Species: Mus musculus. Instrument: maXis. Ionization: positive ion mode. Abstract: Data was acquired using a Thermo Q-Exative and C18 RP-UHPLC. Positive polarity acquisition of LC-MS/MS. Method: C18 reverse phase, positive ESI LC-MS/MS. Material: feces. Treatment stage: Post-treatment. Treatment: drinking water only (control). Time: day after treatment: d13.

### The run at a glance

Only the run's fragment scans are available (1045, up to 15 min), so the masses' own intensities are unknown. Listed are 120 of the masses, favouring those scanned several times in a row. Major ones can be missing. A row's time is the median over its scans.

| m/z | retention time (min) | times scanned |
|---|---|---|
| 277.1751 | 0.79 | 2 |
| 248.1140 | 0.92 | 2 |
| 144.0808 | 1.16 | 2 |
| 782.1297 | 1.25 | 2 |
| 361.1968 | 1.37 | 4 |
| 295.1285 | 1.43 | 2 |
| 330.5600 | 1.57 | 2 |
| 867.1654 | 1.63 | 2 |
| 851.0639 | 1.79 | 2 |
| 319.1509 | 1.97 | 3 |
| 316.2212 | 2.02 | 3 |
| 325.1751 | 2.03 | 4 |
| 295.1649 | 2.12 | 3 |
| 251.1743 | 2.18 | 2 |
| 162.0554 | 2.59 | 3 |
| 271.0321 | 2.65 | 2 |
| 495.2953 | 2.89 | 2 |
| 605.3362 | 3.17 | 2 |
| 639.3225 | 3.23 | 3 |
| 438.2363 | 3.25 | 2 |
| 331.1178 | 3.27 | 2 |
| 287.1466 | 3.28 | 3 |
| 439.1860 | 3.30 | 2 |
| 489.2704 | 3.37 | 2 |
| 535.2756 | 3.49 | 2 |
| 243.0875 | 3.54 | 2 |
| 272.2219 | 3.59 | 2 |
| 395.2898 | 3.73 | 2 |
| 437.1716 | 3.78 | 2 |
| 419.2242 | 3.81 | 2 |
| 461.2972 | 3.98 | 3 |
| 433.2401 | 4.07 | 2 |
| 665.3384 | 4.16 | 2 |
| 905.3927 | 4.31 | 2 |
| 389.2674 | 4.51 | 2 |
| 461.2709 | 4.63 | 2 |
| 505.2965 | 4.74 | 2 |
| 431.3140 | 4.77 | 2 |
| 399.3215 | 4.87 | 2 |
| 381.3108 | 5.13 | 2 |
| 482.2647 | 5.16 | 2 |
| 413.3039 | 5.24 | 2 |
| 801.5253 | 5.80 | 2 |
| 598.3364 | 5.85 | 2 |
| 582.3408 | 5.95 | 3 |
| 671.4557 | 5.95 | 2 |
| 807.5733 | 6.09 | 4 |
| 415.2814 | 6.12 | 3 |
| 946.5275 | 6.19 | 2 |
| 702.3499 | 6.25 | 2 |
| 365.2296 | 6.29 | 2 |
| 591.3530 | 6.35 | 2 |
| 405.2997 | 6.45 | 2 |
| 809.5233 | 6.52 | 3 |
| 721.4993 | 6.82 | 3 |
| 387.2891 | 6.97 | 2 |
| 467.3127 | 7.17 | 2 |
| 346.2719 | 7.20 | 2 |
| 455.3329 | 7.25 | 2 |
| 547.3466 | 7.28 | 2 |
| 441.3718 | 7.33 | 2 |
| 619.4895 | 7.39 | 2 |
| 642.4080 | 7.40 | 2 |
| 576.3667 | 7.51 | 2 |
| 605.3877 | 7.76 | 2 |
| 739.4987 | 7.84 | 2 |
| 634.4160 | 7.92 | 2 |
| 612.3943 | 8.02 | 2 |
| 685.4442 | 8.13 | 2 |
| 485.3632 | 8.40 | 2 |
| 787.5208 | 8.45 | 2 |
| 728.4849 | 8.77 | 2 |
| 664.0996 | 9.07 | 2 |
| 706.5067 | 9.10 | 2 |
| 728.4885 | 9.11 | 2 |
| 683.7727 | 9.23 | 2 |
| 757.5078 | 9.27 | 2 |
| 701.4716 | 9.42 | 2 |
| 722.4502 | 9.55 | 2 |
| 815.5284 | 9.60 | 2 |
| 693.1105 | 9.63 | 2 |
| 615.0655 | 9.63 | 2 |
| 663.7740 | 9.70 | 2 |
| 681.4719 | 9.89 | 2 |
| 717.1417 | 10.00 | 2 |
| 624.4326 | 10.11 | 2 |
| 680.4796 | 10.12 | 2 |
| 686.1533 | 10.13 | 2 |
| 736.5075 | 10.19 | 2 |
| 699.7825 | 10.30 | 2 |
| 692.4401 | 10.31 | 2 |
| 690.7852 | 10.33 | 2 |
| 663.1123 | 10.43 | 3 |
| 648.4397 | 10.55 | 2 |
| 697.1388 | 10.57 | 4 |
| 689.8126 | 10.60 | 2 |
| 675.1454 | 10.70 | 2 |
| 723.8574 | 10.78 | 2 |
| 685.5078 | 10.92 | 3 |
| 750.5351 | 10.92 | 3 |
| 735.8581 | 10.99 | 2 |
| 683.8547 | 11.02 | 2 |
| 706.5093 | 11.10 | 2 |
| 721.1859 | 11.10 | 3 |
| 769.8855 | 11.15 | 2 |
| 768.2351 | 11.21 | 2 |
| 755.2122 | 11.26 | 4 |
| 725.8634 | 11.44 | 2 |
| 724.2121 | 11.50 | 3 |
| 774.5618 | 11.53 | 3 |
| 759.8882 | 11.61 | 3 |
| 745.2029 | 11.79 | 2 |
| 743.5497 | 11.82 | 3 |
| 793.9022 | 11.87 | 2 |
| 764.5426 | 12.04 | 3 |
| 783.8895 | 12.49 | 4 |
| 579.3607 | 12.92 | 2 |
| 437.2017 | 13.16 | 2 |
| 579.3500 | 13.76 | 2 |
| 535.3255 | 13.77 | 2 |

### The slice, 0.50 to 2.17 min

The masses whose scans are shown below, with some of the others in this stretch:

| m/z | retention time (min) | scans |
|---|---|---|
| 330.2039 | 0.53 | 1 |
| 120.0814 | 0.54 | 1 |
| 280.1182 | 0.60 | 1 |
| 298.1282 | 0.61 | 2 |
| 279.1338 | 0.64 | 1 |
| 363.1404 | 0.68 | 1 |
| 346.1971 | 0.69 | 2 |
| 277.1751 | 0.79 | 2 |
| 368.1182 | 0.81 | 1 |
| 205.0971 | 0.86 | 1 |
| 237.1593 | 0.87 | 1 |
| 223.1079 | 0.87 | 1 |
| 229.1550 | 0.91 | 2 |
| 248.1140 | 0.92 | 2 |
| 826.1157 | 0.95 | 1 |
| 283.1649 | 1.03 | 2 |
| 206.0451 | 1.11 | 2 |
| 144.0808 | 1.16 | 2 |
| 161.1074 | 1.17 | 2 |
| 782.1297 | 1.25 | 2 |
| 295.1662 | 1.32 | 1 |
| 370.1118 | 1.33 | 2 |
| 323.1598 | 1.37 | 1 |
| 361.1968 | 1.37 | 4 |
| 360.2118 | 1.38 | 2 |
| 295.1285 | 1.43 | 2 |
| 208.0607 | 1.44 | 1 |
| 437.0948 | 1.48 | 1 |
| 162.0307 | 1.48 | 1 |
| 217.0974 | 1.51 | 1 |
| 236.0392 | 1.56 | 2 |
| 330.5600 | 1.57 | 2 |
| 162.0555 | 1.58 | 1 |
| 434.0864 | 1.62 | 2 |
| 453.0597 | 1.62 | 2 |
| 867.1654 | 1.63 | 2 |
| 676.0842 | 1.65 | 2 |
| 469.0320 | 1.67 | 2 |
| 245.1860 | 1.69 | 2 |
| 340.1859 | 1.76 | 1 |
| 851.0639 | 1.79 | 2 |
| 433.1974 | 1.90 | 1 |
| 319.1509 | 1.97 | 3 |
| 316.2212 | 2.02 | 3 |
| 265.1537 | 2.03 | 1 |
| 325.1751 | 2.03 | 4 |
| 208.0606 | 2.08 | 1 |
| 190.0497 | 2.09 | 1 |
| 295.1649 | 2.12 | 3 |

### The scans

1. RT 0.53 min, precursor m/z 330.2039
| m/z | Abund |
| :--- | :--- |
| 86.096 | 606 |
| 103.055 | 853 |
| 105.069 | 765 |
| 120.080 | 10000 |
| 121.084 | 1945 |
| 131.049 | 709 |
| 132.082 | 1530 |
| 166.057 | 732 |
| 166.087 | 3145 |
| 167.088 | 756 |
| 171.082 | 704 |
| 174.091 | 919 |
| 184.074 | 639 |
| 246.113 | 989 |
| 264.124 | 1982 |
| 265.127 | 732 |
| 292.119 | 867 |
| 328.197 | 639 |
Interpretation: Low-mass fragments fit 120.080 C8H10N+, 105.069 C8H9+, 103.055 C8H7+, 86.096 C5H12N+. Often a marker: 120.080 (phenylalanine immonium); isomers are possible. No confident formula. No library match.

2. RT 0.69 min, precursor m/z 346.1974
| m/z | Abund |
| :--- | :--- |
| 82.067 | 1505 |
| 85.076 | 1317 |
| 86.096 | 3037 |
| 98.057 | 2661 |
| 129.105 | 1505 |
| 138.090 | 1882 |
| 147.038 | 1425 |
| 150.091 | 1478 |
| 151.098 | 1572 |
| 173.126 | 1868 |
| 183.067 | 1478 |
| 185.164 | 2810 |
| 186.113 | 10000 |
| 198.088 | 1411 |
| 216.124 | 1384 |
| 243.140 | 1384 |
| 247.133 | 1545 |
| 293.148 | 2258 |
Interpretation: Low-mass fragments fit 150.091 C9H12NO+, 86.096 C5H12N+, 85.076 C4H9N2+. Often a marker: 86.096 (leucine or isoleucine immonium); isomers are possible. Tentative formulas, best first: C15H28N3O6+ 0.14. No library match.

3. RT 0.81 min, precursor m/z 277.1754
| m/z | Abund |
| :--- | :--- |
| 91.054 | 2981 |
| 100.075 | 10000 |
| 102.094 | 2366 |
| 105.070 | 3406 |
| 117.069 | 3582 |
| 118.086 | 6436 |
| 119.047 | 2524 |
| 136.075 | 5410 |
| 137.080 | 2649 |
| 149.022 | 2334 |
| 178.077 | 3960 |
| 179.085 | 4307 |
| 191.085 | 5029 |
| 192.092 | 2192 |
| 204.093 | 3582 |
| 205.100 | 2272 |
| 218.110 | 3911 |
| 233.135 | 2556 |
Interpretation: Low-mass fragments fit 118.086 C5H12NO2+, 105.070 C8H9+. No confident formula. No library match.

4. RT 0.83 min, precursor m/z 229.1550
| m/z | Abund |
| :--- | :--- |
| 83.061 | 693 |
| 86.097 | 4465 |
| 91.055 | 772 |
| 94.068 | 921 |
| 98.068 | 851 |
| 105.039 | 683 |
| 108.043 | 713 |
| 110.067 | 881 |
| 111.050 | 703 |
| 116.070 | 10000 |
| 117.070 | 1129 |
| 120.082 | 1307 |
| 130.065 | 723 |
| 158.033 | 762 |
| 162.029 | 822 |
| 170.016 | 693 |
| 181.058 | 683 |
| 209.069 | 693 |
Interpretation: C11H21N2O3+; most likely C11H20N2O3 as [M+H]+. No structure assigned. Confidence 0.77.
Candidates for C11H20N2O3 [M+H]+, with the chance of each: H-Ile-Pro-OH, CCC(C)C(N)C(=O)N1CCCC1C(=O)O (0.08); Leucylproline, CC(C)CC(N)C(=O)N1CCCC1C(=O)O (0.05); not listed (0.87)
Peak assignments: 86.097: C5H12N+; 91.055: C7H7+; 116.070: C5H10NO2+; 117.070: C9H9+; 130.065: C9H8N+

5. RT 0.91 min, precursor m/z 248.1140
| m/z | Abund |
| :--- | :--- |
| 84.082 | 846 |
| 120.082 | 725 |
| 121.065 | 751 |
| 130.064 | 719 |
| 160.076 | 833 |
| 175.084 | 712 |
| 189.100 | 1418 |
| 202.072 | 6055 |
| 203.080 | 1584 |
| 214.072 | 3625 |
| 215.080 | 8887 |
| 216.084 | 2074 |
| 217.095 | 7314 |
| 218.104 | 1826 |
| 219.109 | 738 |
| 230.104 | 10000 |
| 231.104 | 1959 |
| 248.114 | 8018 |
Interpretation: C11H14N5O2+; most likely C11H13N5O2 as [M+H]+. No structure assigned. Confidence 0.73.
Candidates for C11H13N5O2 [M+H]+, with the chance of each: CC(CO)c1cn2c3nc[nH]c3c(=O)n(C)c2n1 (in silico) (0.17); not listed (0.83)
Peak assignments: 120.082: C8H10N+; 121.065: C8H9O+; 189.100: C9H11N5+•; 202.072: C9H8N5O+ loss of C2H6O; 214.072: C10H8N5O+; 215.080: C10H9N5O+•; 217.095: C10H11N5O+•; 218.104: C10H12N5O+ loss of CH2O; 230.104: C11H12N5O+ loss of H2O; 248.114: C11H14N5O2+ (precursor)

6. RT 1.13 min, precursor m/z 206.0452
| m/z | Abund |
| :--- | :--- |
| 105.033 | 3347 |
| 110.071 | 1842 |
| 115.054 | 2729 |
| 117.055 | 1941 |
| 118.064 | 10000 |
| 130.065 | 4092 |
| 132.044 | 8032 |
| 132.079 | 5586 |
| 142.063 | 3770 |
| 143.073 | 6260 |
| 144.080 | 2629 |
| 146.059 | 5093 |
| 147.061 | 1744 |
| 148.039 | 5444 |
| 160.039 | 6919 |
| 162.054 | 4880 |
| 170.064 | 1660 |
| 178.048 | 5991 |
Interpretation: C10H8NO4+; most likely C10H7NO4 as [M+H]+. No structure assigned.

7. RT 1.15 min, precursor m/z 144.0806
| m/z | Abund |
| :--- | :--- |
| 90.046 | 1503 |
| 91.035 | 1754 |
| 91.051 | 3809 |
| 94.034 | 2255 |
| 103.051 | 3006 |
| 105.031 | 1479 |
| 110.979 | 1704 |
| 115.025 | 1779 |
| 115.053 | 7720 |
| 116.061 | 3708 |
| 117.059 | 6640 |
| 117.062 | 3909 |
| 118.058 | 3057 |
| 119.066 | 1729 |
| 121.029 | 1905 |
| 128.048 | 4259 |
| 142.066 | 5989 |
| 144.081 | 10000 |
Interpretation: Composition C10H10N+; not identified further.

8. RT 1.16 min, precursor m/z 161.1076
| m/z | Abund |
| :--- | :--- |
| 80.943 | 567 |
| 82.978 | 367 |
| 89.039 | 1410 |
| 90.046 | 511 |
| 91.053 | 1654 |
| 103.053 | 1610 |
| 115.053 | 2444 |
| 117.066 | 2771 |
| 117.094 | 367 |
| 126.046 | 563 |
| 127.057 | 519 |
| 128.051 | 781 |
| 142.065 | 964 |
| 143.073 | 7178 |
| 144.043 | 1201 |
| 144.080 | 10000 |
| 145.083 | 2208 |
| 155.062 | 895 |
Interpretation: Likely Tryptamine, NCCc1c[nH]c2ccccc12 (C10H12N2, [M+H]+). Confidence 0.81.
Candidates for C10H12N2 [M+H]+, with the chance of each: Tryptamine, NCCc1c[nH]c2ccccc12 (0.81); not listed (0.19)
Peak assignments: 89.039: C7H5+ loss of C3H8N2; 103.053: C8H7+ loss of C2H6N2; 115.053: C9H7+ loss of CH6N2; 143.073: C10H9N+•; 144.080: C10H10N+ loss of NH3

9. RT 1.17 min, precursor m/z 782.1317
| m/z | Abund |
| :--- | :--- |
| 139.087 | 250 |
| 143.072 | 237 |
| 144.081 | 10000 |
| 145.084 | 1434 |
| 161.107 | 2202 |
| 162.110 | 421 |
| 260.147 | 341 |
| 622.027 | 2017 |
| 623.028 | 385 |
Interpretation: Low-mass fragments fit 161.107 C10H13N2+, 144.081 C10H10N+. No confident formula. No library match.

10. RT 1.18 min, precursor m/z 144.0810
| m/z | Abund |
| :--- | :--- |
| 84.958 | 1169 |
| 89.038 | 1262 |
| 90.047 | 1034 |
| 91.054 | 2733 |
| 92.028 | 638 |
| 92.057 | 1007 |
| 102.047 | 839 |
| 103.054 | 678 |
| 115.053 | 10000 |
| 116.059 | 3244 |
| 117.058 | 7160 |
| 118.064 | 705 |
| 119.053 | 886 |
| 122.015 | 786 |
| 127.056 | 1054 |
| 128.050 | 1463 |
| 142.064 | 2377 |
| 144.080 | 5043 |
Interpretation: Comes out with scan 8, and together they fit one molecule, C10H12N2, as [M+H]+ there and [M+H-NH3]+ here. The ion is then C10H10N+.

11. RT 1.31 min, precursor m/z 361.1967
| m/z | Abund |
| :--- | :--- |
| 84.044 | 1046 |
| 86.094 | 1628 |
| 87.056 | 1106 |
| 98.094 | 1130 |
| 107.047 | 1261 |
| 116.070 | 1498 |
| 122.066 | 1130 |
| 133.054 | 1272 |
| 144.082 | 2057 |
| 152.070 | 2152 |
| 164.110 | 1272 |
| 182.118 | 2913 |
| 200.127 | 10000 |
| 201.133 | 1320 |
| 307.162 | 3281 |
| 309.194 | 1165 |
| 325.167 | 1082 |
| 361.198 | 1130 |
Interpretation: Ion formula probably C16H29N2O7+. A better scan would help confirm this. Confidence 0.89.
Peak assignments: 84.044: C4H6NO+; 116.070: C5H10NO2+; 144.082: C10H10N+; 152.070: C8H10NO2+; 182.118: C10H16NO2+; 200.127: C10H18NO3+; 361.198: C16H29N2O7+ (precursor)

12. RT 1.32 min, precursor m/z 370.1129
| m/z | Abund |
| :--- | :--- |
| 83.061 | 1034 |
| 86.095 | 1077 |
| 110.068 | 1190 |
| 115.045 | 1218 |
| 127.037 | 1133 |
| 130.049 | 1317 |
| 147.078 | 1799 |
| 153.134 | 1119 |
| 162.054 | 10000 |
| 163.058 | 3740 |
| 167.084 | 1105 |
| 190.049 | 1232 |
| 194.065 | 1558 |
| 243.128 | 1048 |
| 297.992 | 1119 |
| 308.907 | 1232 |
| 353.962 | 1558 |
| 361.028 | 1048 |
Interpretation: Ion formula probably C16H20NO9+. A better scan would help confirm this. Much of the strong signal is not assigned to this ion.

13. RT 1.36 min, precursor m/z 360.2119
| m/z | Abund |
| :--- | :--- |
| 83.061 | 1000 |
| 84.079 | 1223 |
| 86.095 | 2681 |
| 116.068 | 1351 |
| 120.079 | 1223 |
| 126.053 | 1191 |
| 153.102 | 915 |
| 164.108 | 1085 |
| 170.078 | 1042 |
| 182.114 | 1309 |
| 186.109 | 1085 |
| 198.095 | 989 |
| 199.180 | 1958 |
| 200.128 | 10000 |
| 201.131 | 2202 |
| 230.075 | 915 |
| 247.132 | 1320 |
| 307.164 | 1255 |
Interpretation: Low-mass fragments fit 164.108 C10H14NO+. No confident formula. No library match.

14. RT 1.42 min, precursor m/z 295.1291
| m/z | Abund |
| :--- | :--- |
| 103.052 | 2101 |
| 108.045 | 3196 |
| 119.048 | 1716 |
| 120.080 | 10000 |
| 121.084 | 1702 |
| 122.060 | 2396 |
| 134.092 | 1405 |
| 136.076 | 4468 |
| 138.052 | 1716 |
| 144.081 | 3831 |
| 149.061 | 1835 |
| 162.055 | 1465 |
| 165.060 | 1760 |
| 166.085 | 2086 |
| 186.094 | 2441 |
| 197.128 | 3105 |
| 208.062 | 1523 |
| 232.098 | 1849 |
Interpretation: Ion formula probably C14H19N2O5+. Confidence 0.66. Class: Carboxylic acids and derivatives.
Candidates for C14H18N2O5 [M+H]+, with the chance of each: Glutamylphenylalanine, NC(CCC(=O)NC(Cc1ccccc1)C(=O)O)C(=O)O (0.28); Gaburedin A, O=C(O)CCCNC(=O)NC(Cc1ccccc1)C(=O)O (0.05); not listed (0.67)
Peak assignments: 108.045: C6H6NO+; 120.080: C8H10N+; 122.060: C7H8NO+; 136.076: C8H10NO+; 144.081: C10H10N+; 162.055: C9H8NO2+; 197.128: C10H17N2O2+ loss of C4H2O3; 208.062: C13H8N2O+•; 232.098: C13H14NO3+ loss of CH5NO2

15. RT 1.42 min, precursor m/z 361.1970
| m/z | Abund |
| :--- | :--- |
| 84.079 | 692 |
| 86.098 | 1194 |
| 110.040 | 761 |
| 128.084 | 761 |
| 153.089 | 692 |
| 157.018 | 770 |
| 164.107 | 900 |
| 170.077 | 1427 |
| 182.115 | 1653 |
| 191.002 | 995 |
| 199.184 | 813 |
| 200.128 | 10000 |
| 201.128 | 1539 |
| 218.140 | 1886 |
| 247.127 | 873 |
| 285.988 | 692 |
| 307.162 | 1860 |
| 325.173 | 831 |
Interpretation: Ion formula probably C16H29N2O7+. A better scan would help confirm this. Confidence 0.89.
Peak assignments: 164.107: C10H14NO+; 200.128: C10H18NO3+; 201.128: C14H17O+; 218.140: C10H20NO4+

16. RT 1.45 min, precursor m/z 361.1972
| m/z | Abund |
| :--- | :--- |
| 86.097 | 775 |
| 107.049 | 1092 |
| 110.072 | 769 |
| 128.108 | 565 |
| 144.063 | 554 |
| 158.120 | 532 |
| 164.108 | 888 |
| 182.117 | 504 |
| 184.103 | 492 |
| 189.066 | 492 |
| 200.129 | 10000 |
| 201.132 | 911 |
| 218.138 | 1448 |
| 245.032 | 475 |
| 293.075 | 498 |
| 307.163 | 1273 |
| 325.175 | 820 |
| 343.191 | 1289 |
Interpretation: Ion formula probably C16H29N2O7+. A better scan would help confirm this. Confidence 0.85.
Peak assignments: 86.097: C5H12N+; 107.049: C7H7O+; 128.108: C7H14NO+; 164.108: C10H14NO+; 182.117: C10H16NO2+; 189.066: C10H9N2O2+; 200.129: C10H18NO3+; 218.138: C10H20NO4+; 325.175: C16H25N2O5+ loss of 2 H2O

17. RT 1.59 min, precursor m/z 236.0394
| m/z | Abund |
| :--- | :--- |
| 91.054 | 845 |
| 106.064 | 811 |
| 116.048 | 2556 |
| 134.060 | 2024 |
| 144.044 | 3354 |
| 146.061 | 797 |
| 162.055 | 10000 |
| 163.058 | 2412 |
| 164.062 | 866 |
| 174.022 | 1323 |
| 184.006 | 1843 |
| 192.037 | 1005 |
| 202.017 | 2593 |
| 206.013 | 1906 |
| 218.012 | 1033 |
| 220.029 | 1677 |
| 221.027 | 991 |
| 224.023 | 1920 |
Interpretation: Low-mass fragments fit 91.054 C7H7+. No confident formula. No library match.

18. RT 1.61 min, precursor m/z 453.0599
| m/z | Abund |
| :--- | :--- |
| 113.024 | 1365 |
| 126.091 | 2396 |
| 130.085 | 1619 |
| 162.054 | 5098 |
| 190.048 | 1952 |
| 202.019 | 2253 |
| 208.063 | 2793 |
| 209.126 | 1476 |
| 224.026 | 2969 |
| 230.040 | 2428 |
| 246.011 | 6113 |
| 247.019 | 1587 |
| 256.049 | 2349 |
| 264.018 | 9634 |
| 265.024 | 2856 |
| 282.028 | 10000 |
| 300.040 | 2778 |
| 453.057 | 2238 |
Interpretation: Low-mass fragments fit 126.091 C7H12NO+, 113.024 C5H5O3+. No confident formula. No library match.

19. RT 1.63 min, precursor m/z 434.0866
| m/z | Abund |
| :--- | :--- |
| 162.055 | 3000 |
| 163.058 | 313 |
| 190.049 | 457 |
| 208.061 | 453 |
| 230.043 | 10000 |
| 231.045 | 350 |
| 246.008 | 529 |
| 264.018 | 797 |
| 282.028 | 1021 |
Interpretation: Tentative formulas, best first: C15H20N3O10S+ 0.60. If right, neutral C15H19N3O10S, [M+H]+. If C15H20N3O10S+: peaks explained: 282.028 C8H12NO8S+, 264.018 C8H10NO7S+, 246.008 C8H8NO6S+, 230.043 C4H12N3O6S+, 208.061 C10H10NO4+, 190.049 C10H8NO3+, 162.055 C9H8NO2+. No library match.

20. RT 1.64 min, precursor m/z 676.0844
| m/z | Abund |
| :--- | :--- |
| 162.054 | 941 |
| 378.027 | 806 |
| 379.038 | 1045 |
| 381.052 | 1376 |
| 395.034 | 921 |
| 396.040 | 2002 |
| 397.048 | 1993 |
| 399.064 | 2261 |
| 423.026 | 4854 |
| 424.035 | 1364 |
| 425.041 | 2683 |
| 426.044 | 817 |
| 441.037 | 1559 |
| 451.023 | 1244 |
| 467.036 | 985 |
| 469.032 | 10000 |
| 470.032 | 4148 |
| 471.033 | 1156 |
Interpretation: Tentative formulas, best first: C21H26NO24+ 0.30. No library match.

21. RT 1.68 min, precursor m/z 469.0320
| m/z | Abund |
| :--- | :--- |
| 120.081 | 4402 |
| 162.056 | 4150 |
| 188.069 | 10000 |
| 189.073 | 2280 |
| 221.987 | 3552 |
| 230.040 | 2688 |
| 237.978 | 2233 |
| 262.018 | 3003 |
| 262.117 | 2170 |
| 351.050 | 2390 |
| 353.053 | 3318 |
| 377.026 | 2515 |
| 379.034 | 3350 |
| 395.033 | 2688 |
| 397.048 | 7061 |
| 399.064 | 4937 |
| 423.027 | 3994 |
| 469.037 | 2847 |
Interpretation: Neutral losses: CH2O2 to 423.027, C2H2O3 to 395.033. Low-mass fragments fit 120.081 C8H10N+. Often a marker: 120.081 (phenylalanine immonium); isomers are possible. No confident formula. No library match.

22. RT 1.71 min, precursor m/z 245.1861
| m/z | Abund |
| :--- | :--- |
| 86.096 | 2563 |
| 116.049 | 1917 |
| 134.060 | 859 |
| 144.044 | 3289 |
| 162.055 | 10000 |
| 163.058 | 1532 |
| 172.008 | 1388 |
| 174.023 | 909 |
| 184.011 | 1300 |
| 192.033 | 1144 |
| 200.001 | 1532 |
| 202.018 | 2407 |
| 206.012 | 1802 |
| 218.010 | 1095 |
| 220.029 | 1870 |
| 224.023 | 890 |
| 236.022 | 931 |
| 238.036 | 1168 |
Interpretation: Low-mass fragments fit 86.096 C5H12N+. Often a marker: 86.096 (leucine or isoleucine immonium); isomers are possible. No confident formula. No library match.

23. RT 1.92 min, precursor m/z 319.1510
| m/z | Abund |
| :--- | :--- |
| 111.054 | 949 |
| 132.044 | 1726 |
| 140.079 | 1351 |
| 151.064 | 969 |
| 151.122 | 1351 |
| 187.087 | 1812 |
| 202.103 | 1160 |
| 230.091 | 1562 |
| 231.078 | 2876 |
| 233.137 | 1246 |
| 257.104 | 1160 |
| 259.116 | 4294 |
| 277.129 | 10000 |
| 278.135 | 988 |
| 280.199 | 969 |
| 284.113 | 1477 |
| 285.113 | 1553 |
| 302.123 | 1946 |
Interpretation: C14H19N6O3+; most likely C14H18N6O3 as [M+H]+. No structure assigned. A better scan would help confirm this. Confidence 0.72.
Peak assignments: 132.044: C8H6NO+; 151.122: C9H15N2+; 187.087: C11H11N2O+; 230.091: C12H12N3O2+ loss of C2H7N3O; 257.104: C13H13N4O2+ loss of CH6N2O; 277.129: C13H17N4O3+ loss of CH2N2; 284.113: C14H14N5O2+ loss of H2O + NH3

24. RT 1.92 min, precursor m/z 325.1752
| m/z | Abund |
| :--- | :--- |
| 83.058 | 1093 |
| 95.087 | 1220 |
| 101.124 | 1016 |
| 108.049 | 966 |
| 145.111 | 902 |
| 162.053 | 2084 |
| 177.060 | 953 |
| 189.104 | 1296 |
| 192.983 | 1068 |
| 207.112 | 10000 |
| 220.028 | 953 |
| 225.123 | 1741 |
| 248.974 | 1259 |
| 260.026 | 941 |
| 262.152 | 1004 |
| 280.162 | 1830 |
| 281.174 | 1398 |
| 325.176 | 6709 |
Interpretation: Ion formula probably C16H25N2O5+. A better scan would help confirm this. Confidence 0.63.
Peak assignments: 207.112: C11H15N2O2+; 225.123: C11H17N2O3+; 325.176: C16H25N2O5+ (precursor)

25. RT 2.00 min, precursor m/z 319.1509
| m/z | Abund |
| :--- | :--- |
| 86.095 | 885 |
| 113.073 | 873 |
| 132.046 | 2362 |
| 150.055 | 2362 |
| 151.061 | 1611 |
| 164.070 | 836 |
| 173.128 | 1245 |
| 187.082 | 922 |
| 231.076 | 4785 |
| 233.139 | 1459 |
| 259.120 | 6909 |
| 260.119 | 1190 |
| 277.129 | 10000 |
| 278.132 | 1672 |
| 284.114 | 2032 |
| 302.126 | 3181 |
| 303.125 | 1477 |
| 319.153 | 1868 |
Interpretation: Ion formula probably C14H19N6O3+. A better scan would help confirm this. Confidence 0.74.
Peak assignments: 150.055: C8H8NO2+; 151.061: C6H7N4O+; 164.070: C9H10NO2+; 187.082: C6H11N4O3+; 231.076: C12H11N2O3+ loss of C2H8N4; 233.139: C12H17N4O+ loss of C2H2N2O2; 259.120: C13H15N4O2+ loss of CH4N2O; 277.129: C13H17N4O3+ loss of CH2N2; 284.114: C14H14N5O2+ loss of H2O + NH3; 302.126: C14H16N5O3+ loss of NH3; 319.153: C14H19N6O3+ (precursor)

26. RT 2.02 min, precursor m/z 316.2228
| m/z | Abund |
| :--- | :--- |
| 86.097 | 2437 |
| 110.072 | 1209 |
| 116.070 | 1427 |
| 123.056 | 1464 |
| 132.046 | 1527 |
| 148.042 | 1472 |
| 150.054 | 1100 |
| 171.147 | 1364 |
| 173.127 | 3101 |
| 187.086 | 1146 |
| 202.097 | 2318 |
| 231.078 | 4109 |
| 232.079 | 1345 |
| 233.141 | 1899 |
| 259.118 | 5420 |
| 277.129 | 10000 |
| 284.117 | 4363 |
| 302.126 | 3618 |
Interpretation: Ion formula probably C15H30N3O4+. The call may need more than this one scan. Much of the strong signal is not assigned to this ion.

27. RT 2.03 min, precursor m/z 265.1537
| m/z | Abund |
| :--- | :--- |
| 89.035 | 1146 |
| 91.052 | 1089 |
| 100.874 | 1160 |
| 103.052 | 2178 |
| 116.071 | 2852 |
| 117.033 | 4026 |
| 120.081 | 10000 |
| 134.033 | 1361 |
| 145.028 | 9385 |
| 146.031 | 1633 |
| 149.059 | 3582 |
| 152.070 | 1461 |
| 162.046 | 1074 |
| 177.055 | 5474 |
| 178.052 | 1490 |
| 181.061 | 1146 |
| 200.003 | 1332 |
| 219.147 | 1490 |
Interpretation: C14H21N2O3+; most likely C14H20N2O3 as [M+H]+. No structure assigned. Confidence 0.85.
Peak assignments: 89.035: C2H5N2O2+; 116.071: C5H10NO2+; 117.033: C8H5O+; 120.081: C8H10N+; 145.028: C9H5O2+; 152.070: C8H10NO2+; 177.055: C10H9O3+ loss of C4H12N2; 181.061: C8H9N2O3+ loss of C6H12

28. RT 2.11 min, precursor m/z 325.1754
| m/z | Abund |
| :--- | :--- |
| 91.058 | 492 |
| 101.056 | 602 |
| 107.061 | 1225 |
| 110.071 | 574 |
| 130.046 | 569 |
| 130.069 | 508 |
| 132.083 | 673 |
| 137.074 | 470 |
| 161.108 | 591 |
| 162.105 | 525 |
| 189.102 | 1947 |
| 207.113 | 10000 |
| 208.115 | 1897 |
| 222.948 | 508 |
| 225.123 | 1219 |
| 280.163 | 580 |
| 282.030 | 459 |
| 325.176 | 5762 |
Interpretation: Low-mass fragments fit 110.071 C5H8N3+. Tentative formulas, best first: C16H25N2O5+ 0.15. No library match.

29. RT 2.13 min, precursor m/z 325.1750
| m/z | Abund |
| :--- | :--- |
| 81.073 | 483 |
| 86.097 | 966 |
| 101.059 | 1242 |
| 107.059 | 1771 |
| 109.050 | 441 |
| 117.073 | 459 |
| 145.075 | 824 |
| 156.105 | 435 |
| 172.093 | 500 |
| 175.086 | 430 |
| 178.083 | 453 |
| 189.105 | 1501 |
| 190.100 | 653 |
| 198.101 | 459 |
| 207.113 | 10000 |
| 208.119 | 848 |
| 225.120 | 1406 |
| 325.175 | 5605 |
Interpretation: Ion formula probably C16H25N2O5+. A better scan would help confirm this. Confidence 0.81.
Peak assignments: 86.097: C5H12N+; 101.059: C5H9O2+; 107.059: C6H7N2+; 109.050: C3H9O4+; 145.075: C9H9N2+; 175.086: C10H11N2O+; 207.113: C11H15N2O2+; 325.175: C16H25N2O5+ (precursor)

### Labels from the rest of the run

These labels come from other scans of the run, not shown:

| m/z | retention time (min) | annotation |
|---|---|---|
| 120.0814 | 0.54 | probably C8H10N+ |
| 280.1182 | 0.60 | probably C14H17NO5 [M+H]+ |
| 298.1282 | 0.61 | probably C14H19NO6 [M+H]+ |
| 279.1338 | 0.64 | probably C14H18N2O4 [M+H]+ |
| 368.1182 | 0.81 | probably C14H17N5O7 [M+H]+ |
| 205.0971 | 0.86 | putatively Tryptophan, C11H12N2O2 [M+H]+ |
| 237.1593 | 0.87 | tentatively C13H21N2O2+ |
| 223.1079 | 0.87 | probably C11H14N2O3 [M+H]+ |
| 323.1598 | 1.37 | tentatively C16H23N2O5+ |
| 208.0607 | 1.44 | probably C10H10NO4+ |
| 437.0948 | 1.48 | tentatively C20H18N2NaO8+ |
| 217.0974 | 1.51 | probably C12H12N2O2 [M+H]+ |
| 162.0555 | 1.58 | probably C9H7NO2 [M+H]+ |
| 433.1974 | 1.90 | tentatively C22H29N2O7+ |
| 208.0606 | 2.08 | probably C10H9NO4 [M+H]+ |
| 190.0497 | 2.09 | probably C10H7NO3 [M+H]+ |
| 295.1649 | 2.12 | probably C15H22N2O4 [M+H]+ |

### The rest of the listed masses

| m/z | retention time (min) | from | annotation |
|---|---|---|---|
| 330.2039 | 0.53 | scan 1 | unknown |
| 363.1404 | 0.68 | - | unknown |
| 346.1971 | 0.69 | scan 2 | unknown |
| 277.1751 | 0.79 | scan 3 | unknown |
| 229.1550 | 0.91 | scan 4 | probably C11H20N2O3 [M+H]+ |
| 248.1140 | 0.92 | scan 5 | probably C11H13N5O2 [M+H]+ |
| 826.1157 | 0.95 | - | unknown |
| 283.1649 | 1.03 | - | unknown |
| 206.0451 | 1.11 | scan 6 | probably C10H7NO4 [M+H]+ |
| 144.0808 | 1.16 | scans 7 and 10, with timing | probably [M+H-NH3]+ of the molecule that gives 161.1074 (likely Tryptamine) |
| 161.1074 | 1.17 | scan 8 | likely Tryptamine, C10H12N2 [M+H]+ |
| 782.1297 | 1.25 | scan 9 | unknown |
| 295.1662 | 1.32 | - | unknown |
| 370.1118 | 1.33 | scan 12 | tentatively C16H20NO9+ (the spectrum may be mixed) |
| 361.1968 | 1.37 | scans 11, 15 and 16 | tentatively C16H29N2O7+ |
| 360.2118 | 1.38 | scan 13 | unknown |
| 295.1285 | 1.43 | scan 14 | tentatively C14H19N2O5+ |
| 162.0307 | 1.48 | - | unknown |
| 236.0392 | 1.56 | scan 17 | unknown |
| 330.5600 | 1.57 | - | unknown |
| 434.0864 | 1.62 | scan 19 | unknown |
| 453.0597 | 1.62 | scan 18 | unknown |
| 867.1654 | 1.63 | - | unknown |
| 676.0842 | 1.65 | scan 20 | unknown |
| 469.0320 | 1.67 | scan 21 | unknown |
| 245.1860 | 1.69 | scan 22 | unknown |
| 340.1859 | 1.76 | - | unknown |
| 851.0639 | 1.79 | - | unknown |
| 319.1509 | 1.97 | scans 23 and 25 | probably C14H18N6O3 [M+H]+ |
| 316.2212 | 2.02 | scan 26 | tentatively C15H30N3O4+ (the spectrum may be mixed) |
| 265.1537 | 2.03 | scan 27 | probably C14H20N2O3 [M+H]+ |
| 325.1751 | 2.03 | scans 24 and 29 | tentatively C16H25N2O5+ |

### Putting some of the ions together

- At 1.17 min, 2 masses probably come from one molecule, likely Tryptamine (C10H12N2): 161.1074 [M+H]+ and 144.0808 [M+H-NH3]+.